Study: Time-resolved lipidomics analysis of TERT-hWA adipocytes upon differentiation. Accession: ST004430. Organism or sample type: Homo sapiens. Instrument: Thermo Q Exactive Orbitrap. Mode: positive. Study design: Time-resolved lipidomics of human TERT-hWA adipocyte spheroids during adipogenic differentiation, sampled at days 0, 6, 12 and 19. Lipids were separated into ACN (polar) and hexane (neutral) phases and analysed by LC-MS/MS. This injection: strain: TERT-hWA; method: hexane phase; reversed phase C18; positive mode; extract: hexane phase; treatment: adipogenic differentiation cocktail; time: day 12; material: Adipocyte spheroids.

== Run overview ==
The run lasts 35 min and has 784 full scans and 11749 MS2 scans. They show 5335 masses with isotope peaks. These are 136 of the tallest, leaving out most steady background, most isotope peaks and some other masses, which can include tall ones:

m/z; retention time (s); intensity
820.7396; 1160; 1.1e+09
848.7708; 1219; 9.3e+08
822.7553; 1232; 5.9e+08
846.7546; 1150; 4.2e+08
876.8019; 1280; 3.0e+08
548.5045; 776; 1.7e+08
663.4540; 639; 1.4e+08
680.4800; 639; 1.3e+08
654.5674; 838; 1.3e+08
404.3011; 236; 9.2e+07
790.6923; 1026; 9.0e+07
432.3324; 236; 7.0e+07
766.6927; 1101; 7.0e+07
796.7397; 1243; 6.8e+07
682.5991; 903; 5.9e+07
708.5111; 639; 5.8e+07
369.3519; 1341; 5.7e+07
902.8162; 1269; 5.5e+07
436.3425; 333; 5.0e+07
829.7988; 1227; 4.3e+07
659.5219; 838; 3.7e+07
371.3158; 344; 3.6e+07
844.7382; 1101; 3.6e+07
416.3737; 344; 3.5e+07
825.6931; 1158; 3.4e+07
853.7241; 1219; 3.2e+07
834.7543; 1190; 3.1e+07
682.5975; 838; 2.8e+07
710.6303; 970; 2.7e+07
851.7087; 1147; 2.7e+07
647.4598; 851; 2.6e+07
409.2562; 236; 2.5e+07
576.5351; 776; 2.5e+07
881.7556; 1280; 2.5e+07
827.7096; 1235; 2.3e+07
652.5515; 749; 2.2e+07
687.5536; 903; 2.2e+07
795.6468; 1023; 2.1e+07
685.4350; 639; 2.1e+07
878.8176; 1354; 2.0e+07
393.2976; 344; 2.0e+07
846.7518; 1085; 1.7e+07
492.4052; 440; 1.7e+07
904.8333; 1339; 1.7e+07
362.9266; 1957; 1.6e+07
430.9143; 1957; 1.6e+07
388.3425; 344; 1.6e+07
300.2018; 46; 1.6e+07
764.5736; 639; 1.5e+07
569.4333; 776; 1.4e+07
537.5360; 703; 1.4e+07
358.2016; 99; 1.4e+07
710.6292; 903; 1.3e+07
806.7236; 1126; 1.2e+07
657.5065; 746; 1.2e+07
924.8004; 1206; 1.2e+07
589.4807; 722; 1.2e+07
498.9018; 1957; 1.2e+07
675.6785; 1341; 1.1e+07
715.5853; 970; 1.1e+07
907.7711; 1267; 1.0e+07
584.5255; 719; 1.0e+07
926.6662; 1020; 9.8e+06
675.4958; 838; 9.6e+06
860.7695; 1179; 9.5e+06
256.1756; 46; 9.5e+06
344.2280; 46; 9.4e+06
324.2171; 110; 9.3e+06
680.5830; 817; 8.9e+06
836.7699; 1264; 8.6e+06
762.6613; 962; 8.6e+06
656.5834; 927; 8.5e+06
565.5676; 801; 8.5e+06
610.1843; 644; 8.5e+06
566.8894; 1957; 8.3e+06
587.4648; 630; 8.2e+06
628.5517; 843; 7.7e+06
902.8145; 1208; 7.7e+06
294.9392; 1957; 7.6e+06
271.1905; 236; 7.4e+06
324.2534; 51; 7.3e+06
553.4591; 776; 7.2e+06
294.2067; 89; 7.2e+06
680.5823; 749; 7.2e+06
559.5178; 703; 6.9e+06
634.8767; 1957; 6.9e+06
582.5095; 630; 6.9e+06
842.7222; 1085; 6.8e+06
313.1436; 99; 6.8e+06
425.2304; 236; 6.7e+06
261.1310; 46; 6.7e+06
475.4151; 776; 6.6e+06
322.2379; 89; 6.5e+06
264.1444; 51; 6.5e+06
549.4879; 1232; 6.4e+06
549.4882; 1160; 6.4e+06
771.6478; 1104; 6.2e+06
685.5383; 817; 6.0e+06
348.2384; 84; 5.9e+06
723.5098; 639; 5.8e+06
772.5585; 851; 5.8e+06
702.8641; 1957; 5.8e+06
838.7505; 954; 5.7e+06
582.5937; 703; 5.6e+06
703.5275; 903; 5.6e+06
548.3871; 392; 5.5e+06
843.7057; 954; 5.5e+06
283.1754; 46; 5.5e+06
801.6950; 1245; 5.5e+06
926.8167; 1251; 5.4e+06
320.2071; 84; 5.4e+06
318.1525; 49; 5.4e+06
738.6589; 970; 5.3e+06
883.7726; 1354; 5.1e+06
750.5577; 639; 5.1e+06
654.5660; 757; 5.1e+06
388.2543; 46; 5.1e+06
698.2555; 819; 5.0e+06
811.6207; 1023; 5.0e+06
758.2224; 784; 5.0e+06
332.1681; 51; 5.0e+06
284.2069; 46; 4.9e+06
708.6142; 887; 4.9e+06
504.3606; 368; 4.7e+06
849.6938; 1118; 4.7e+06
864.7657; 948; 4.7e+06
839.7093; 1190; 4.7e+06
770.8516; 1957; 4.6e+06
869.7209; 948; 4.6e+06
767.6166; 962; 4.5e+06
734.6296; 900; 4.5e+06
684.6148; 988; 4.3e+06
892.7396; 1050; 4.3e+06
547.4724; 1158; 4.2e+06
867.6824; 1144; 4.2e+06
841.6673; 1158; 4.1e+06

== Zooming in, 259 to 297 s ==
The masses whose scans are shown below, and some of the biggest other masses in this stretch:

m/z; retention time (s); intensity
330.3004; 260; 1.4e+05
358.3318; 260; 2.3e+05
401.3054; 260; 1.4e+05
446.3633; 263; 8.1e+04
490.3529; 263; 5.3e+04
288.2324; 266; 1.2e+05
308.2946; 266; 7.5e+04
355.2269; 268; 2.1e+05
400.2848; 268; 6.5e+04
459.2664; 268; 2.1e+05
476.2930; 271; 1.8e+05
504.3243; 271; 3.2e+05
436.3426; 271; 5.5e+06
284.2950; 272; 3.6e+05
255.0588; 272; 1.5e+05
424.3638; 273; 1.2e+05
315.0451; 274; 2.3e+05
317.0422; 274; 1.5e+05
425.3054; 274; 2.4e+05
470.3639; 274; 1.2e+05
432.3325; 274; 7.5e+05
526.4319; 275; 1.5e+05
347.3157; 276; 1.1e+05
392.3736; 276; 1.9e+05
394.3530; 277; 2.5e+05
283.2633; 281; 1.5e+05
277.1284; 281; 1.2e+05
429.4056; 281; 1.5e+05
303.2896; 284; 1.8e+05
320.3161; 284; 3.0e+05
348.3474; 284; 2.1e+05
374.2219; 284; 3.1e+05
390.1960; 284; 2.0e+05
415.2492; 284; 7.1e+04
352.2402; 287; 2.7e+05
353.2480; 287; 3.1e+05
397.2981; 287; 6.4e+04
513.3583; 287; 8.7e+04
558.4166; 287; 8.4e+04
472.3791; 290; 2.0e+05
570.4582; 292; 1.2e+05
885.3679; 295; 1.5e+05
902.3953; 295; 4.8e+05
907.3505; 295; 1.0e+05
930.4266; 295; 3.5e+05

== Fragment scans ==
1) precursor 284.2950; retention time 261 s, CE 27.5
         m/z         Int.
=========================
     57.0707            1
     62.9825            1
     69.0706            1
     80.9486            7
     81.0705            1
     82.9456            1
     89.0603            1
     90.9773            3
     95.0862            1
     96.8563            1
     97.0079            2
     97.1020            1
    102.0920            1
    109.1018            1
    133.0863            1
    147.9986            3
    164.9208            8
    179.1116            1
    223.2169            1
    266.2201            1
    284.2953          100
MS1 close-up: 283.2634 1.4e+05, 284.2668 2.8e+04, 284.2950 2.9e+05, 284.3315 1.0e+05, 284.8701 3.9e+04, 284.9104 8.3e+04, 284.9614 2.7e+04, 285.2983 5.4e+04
Ion formula probably C18H38NO+. The call may need more than this one scan.

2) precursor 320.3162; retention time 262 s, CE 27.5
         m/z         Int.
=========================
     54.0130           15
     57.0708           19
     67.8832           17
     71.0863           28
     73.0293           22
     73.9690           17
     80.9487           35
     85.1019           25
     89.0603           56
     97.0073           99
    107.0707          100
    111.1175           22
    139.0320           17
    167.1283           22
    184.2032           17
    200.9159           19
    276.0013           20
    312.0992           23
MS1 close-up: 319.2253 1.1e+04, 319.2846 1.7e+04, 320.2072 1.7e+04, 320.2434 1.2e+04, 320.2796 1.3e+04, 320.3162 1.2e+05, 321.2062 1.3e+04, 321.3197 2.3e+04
Ion formula probably C18H42NO3+. A better scan would help confirm this.

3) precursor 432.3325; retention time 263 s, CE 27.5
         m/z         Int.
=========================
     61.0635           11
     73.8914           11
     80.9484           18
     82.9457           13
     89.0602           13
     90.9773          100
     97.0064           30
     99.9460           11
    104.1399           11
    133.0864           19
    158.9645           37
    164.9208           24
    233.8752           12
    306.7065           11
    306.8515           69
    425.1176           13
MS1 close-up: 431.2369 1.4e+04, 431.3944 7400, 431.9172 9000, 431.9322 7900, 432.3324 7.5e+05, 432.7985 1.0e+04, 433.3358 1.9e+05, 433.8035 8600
Fragments with one fitting formula: 133.0864 C6H13O3+, 89.0602 C4H9O2+.

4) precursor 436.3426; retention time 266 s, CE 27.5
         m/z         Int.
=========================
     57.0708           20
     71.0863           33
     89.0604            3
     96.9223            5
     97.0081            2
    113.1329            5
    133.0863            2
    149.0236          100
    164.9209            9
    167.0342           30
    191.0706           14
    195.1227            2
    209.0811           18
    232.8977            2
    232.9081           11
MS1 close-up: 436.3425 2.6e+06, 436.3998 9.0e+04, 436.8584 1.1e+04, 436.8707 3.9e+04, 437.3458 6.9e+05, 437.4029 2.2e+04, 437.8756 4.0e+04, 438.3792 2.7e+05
Likely formula C26H42O4 ([M+NH4]+, ion C26H46NO4+). Class: Benzene and substituted derivatives.
Chance of each structure for C26H42O4 [M+NH4]+: Dinonyl phthalate, CCCCCCCCCOC(=O)c1ccccc1C(=O)OCCCCCCCCC: 0.11 | Octyl decyl phthalate, CCCCCCCCCCOC(=O)c1ccccc1C(=O)OCCCCCCCC: 0.05 | 1-O-heptyl 2-O-undecyl benzene-1,2-dicarboxylate, CCCCCCCCCCCOC(=O)c1ccccc1C(=O)OCCCCCCC: 0.04 | bis(2-ethylheptyl) benzene-1,2-dicarboxylate, CCCCCC(CC)COC(=O)c1ccccc1C(=O)OCC(CC)CCCCC: 0.03 | not listed: 0.77
Annotated peaks: m/z 57.0708 C4H9+ | m/z 71.0863 C5H11+ | m/z 113.1329 C8H17+ | m/z 149.0236 C8H5O3+ | m/z 167.0342 C8H7O4+ | m/z 191.0706 C11H11O3+ | m/z 209.0811 C11H13O4+

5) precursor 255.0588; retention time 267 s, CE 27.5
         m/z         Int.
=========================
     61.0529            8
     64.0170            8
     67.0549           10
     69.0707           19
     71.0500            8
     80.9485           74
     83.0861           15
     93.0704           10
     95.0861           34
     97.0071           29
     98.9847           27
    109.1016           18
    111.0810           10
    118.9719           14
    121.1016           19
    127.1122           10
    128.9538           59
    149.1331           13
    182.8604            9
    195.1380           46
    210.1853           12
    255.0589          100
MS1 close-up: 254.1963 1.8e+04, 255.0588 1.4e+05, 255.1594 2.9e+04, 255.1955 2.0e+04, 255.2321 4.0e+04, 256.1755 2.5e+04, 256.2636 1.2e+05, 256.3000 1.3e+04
Fragments with one fitting formula: 71.0500 C4H7O+.

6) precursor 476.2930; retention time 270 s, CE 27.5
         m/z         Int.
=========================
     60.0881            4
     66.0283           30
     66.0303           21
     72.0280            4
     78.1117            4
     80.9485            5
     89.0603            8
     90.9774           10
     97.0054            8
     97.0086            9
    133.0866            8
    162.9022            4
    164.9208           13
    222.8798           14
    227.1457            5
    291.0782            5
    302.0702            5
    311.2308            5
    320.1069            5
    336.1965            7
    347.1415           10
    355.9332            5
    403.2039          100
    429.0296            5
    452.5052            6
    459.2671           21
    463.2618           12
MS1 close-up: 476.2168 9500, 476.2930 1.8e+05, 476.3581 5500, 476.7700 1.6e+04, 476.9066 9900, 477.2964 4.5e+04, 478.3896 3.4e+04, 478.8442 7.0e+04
Losses from the precursor: NH3 to 459.2671. Fragments with one fitting formula: 133.0866 C6H13O3+, 89.0603 C4H9O2+.

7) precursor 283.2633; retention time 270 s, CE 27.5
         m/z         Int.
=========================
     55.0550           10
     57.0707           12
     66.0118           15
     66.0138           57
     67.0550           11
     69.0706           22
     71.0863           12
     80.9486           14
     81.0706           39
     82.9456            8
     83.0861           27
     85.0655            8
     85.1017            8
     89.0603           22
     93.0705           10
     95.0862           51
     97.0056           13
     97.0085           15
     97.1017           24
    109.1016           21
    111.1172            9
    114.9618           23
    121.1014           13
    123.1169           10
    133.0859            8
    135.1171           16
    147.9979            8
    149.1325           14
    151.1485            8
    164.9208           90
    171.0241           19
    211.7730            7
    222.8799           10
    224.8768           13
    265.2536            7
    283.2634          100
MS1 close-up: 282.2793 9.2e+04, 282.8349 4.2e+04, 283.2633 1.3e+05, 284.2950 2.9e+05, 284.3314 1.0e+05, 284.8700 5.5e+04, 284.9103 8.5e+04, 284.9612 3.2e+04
Likely formula C18H34O2 ([M+H]+, ion C18H35O2+). The spectrum may be mixed.
Annotated peaks: m/z 55.0550 C4H7+ | m/z 57.0707 C4H9+ | m/z 67.0550 C5H7+ | m/z 69.0706 C5H9+ | m/z 71.0863 C5H11+ | m/z 81.0706 C6H9+ | m/z 83.0861 C6H11+ | m/z 85.0655 C5H9O+ loss of C13H26O | m/z 85.1017 C6H13+ loss of C12H22O2 | m/z 93.0705 C7H9+ | m/z 95.0862 C7H11+ loss of C11H24O2 | m/z 97.1017 C7H13+ loss of C11H22O2 | m/z 109.1016 C8H13+ loss of C10H22O2 | m/z 111.1172 C8H15+ loss of C10H20O2 | m/z 121.1014 C9H13+ | m/z 123.1169 C9H15+ loss of C9H20O2 | m/z 135.1171 C10H15+ | m/z 149.1325 C11H17+ | m/z 151.1485 C11H19+ loss of C7H16O2 | m/z 265.2536 C18H33O+ loss of H2O | m/z 283.2634 C18H35O2+ (precursor)

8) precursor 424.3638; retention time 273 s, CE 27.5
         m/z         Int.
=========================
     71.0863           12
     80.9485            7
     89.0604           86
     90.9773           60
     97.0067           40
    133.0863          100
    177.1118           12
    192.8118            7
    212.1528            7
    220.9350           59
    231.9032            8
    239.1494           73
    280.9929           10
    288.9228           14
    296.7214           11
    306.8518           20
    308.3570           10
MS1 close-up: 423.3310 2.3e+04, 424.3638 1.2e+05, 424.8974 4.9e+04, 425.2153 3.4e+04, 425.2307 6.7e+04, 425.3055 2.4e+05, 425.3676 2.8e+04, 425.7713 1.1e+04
Likely Laureth-5, CCCCCCCCCCCCOCCOCCOCCOCCOCCO or a close isomer (C22H46O6, [M+NH4]+). A better scan would help confirm this.
Annotated peaks: m/z 71.0863 C5H11+ | m/z 239.1494 C10H23O6+ loss of C12H27N

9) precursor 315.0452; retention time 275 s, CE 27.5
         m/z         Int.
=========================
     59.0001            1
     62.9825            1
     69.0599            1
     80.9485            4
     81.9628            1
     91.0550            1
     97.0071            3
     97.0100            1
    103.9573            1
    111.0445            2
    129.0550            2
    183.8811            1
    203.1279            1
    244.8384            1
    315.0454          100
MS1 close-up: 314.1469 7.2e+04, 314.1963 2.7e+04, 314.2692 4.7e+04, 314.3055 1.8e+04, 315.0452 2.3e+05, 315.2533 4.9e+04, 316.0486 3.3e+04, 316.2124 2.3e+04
Fragments with one fitting formula: 129.0550 C6H9O3+, 111.0445 C6H7O2+, 91.0550 C7H7+.

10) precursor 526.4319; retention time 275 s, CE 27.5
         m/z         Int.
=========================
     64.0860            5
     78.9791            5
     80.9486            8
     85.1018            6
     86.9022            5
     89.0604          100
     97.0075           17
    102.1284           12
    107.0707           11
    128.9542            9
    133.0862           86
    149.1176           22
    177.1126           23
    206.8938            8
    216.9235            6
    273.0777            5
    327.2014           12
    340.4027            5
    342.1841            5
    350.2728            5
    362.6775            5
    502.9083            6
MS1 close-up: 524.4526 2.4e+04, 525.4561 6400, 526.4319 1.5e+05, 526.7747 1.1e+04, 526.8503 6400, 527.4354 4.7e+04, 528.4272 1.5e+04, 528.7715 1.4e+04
Likely formula C27H56O8 ([M+NH4]+, ion C27H60NO8+). Class: Organooxygen compounds.
Chance of each structure for C27H56O8 [M+NH4]+: CCCCCCCCCCCCCOCCOCCOCCOCCOCCOCCOCCO: 0.27 | CC(C)CCCCCCCCCCOCCOCCOCCOCCOCCOCCOCCO: 0.07 | CCCCCCCCCCCC(C)OCCOCCOCCOCCOCCOCCOCCO (in silico): 0.04 | not listed: 0.62
Annotated peaks: m/z 85.1018 C6H13+ | m/z 107.0707 C4H11O3+ | m/z 149.1176 C7H17O3+

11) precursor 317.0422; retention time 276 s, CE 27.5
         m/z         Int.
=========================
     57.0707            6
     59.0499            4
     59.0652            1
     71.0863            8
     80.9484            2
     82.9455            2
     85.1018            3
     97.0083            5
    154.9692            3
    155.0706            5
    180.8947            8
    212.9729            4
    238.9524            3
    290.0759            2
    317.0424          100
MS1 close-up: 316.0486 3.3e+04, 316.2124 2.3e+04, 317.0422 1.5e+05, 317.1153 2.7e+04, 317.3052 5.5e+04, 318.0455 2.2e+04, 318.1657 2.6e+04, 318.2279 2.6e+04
Fragments with one fitting formula: 85.1018 C6H13+, 71.0863 C5H11+, 59.0499 C3H7O+, 57.0707 C4H9+.

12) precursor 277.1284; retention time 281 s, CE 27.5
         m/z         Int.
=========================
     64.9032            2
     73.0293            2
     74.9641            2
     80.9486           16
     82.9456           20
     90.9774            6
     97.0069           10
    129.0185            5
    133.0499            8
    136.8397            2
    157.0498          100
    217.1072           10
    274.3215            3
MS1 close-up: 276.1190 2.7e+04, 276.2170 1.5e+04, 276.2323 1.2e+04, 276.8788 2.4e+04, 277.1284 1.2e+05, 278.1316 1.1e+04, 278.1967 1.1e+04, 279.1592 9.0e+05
Likely Triethyl citrate, CCOC(=O)CC(O)(CC(=O)OCC)C(=O)OCC (C12H20O7, [M+H]+). Class: Carboxylic acids and derivatives.
Chance of each structure for C12H20O7 [M+H]+: Triethyl citrate, CCOC(=O)CC(O)(CC(=O)OCC)C(=O)OCC: 0.86 | not listed: 0.14
Annotated peaks: m/z 129.0185 C5H5O4+ loss of C7H16O3 | m/z 133.0499 C5H9O4+ loss of C7H12O3 | m/z 157.0498 C7H9O4+ loss of C5H12O3 | m/z 217.1072 C10H17O5+ loss of C2H4O2

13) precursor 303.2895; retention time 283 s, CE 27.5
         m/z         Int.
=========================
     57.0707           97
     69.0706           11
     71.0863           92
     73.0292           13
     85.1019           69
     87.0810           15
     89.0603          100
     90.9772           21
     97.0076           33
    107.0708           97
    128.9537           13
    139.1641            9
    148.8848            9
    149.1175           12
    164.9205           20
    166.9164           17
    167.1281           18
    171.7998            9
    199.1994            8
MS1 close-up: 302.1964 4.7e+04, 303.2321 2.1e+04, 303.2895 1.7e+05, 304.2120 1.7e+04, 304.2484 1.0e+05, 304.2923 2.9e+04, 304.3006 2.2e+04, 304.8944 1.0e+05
Likely formula C18H38O3 ([M+H]+, ion C18H39O3+). Class: Organooxygen compounds.
Chance of each structure for C18H38O3 [M+H]+: 2-(2-tetradecoxyethoxy)ethanol, CCCCCCCCCCCCCCOCCOCCO: 0.49 | not listed: 0.51
Annotated peaks: m/z 57.0707 C4H9+ | m/z 69.0706 C5H9+ | m/z 71.0863 C5H11+ | m/z 73.0292 C3H5O2+ | m/z 85.1019 C6H13+ | m/z 87.0810 C5H11O+ | m/z 107.0708 C4H11O3+ loss of C14H28 | m/z 149.1175 C7H17O3+ loss of C11H22

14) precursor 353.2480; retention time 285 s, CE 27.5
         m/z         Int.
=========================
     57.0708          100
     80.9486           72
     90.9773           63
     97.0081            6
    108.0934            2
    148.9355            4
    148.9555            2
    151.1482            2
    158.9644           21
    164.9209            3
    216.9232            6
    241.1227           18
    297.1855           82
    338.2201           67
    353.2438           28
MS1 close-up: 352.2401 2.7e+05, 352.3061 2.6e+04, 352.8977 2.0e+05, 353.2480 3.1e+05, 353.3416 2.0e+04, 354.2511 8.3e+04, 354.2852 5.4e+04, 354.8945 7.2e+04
Losses from the precursor: C4H8 to 297.1855. Fragments with one fitting formula: 57.0708 C4H9+.

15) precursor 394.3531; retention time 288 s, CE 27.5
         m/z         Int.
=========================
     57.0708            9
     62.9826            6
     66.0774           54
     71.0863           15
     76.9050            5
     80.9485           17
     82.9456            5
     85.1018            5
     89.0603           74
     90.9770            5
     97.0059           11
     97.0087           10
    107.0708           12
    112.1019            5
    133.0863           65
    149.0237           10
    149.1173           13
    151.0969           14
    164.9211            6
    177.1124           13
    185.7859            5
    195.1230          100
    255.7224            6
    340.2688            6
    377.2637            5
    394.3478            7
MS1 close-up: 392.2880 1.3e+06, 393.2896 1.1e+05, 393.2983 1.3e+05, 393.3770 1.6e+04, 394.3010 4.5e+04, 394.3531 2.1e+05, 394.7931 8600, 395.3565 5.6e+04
Likely formula C21H44O5 ([M+NH4]+, ion C21H48NO5+). Class: Organooxygen compounds.
Chance of each structure for C21H44O5 [M+NH4]+: 2-[2-[2-(2-tridecoxyethoxy)ethoxy]ethoxy]ethanol, CCCCCCCCCCCCCOCCOCCOCCOCCO: 0.13 | 2-[2-[2-(2-tridecan-7-yloxyethoxy)ethoxy]ethoxy]ethanol, CCCCCCC(CCCCCC)OCCOCCOCCOCCO: 0.06 | CCCCCCCCCCCC(C)OCCOCCOCCOCCO (in silico): 0.04 | not listed: 0.77
Annotated peaks: m/z 57.0708 C4H9+ | m/z 71.0863 C5H11+ | m/z 85.1018 C6H13+ | m/z 107.0708 C4H11O3+ | m/z 149.1173 C7H17O3+ | m/z 151.0969 C6H15O4+ | m/z 195.1230 C8H19O5+ loss of C13H29N

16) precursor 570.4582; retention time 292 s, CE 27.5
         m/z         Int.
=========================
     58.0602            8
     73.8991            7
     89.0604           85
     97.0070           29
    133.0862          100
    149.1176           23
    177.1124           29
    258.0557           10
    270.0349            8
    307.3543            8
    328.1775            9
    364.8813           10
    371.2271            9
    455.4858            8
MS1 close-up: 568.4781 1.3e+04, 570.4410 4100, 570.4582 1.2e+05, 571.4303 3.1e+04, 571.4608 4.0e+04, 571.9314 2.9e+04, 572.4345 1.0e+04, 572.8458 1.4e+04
Likely formula C29H60O9 ([M+NH4]+, ion C29H64NO9+). Class: Organooxygen compounds.
Chance of each structure for C29H60O9 [M+NH4]+: CCCCCCCCCCCCCOCCOCCOCCOCCOCCOCCOCCOCCO: 0.47 | CC(C)CCCCCCCCCCOCCOCCOCCOCCOCCOCCOCCOCCO: 0.06 | not listed: 0.47
Annotated peaks: m/z 89.0604 C4H9O2+ | m/z 133.0862 C6H13O3+ | m/z 149.1176 C7H17O3+ | m/z 177.1124 C8H17O4+

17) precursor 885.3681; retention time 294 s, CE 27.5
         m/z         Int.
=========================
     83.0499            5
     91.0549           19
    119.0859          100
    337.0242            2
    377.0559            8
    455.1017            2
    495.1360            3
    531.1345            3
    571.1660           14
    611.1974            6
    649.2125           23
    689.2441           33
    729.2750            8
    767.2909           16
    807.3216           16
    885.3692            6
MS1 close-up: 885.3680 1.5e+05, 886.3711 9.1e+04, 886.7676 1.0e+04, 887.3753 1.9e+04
Tentatively CC(C)(c1ccccc1)c1ccc(OP2(=O)OCC3(CO2)COP(=O)(Oc2ccc(C(C)(C)c4ccccc4)cc2C(C)(C)c2ccccc2)OC3)c(C(C)(C)c2ccccc2)c1 (C53H58O8P2, [M+H]+).
Chance of each structure for C53H58O8P2 [M+H]+: CC(C)(c1ccccc1)c1ccc(OP2(=O)OCC3(CO2)COP(=O)(Oc2ccc(C(C)(C)c4ccccc4)cc2C(C)(C)c2ccccc2)OC3)c(C(C)(C)c2ccccc2)c1: 0.57 | not listed: 0.43
Annotated peaks: m/z 83.0499 C5H7O+ | m/z 91.0549 C7H7+ | m/z 119.0859 C9H11+ | m/z 377.0559 C14H19O8P2+ | m/z 571.1660 C29H33O8P2+ | m/z 611.1974 C32H37O8P2+ | m/z 649.2125 C35H39O8P2+ | m/z 689.2441 C38H43O8P2+ loss of C15H16 | m/z 729.2750 C41H47O8P2+ loss of C12H12 | m/z 767.2909 C44H49O8P2+ loss of C9H10 | m/z 807.3216 C47H53O8P2+ loss of C6H6 | m/z 885.3692 C53H59O8P2+ (precursor)

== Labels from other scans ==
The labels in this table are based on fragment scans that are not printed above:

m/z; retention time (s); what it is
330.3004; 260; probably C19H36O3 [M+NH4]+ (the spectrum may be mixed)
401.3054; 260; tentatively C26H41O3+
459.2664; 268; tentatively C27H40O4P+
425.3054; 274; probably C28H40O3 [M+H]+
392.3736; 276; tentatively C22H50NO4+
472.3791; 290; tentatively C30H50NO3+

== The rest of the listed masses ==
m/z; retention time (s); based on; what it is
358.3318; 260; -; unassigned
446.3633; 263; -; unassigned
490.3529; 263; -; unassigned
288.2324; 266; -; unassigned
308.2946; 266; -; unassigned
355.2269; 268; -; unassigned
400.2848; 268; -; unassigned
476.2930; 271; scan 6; unassigned
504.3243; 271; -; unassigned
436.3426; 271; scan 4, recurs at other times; probably C26H42O4 [M+NH4]+ (perhaps background, or a peak's tail)
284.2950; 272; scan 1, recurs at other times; tentatively C18H38NO+ (perhaps background, or a peak's tail)
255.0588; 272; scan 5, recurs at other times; unassigned (perhaps background, or a peak's tail)
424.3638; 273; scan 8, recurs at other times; likely Laureth-5 or an isomer, C22H46O6 [M+NH4]+, usually a lab contaminant (perhaps background, or a peak's tail)
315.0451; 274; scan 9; unassigned
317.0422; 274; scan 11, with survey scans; probably an isotope peak of 315.0451
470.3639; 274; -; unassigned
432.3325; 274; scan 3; unassigned
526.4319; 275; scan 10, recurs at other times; probably C27H56O8 [M+NH4]+ (perhaps background, or a peak's tail)
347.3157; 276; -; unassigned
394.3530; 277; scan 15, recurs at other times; probably C21H44O5 [M+NH4]+ (perhaps background, or a peak's tail)
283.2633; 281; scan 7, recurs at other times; probably C18H34O2 [M+H]+ (the spectrum may be mixed) (perhaps background, or a peak's tail)
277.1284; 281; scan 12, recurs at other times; likely Triethyl citrate, C12H20O7 [M+H]+, usually a lab contaminant (perhaps background, or a peak's tail)
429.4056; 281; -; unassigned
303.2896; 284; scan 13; probably C18H38O3 [M+H]+
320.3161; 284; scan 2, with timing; probably [M+NH4]+ of the molecule that gives 303.2896 (C18H38O3)
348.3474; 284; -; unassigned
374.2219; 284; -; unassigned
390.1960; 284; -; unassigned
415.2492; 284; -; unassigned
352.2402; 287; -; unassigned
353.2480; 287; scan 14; unassigned
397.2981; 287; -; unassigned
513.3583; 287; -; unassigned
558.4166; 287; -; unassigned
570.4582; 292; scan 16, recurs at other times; probably C29H60O9 [M+NH4]+ (perhaps background, or a peak's tail)
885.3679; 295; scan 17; tentatively CC(C)(c1ccccc1)c1ccc(OP2(=O)OCC3(CO2)COP(=O)(Oc2ccc(C(C)(C)c4ccccc4)cc2C(C)(C)c2ccccc2)OC3)c(C(C)(C)c2ccccc2)c1, C53H58O8P2 [M+H]+, usually a lab contaminant
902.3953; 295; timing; probably [M+NH4]+ of the molecule that gives 885.3679 (C53H58O8P2), usually a lab contaminant
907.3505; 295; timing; probably [M+Na]+ of the molecule that gives 885.3679 (C53H58O8P2), usually a lab contaminant
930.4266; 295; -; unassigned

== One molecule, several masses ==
- At 284 s, 2 masses probably come from one molecule, C18H38O3: 303.2896 [M+H]+ and 320.3161 [M+NH4]+.
- At 295 s, 3 masses probably come from one molecule, tentatively CC(C)(c1ccccc1)c1ccc(OP2(=O)OCC3(CO2)COP(=O)(Oc2ccc(C(C)(C)c4ccccc4)cc2C(C)(C)c2ccccc2)OC3)c(C(C)(C)c2ccccc2)c1 (C53H58O8P2), usually a lab contaminant: 885.3679 [M+H]+, 907.3505 [M+Na]+ and 902.3953 [M+NH4]+.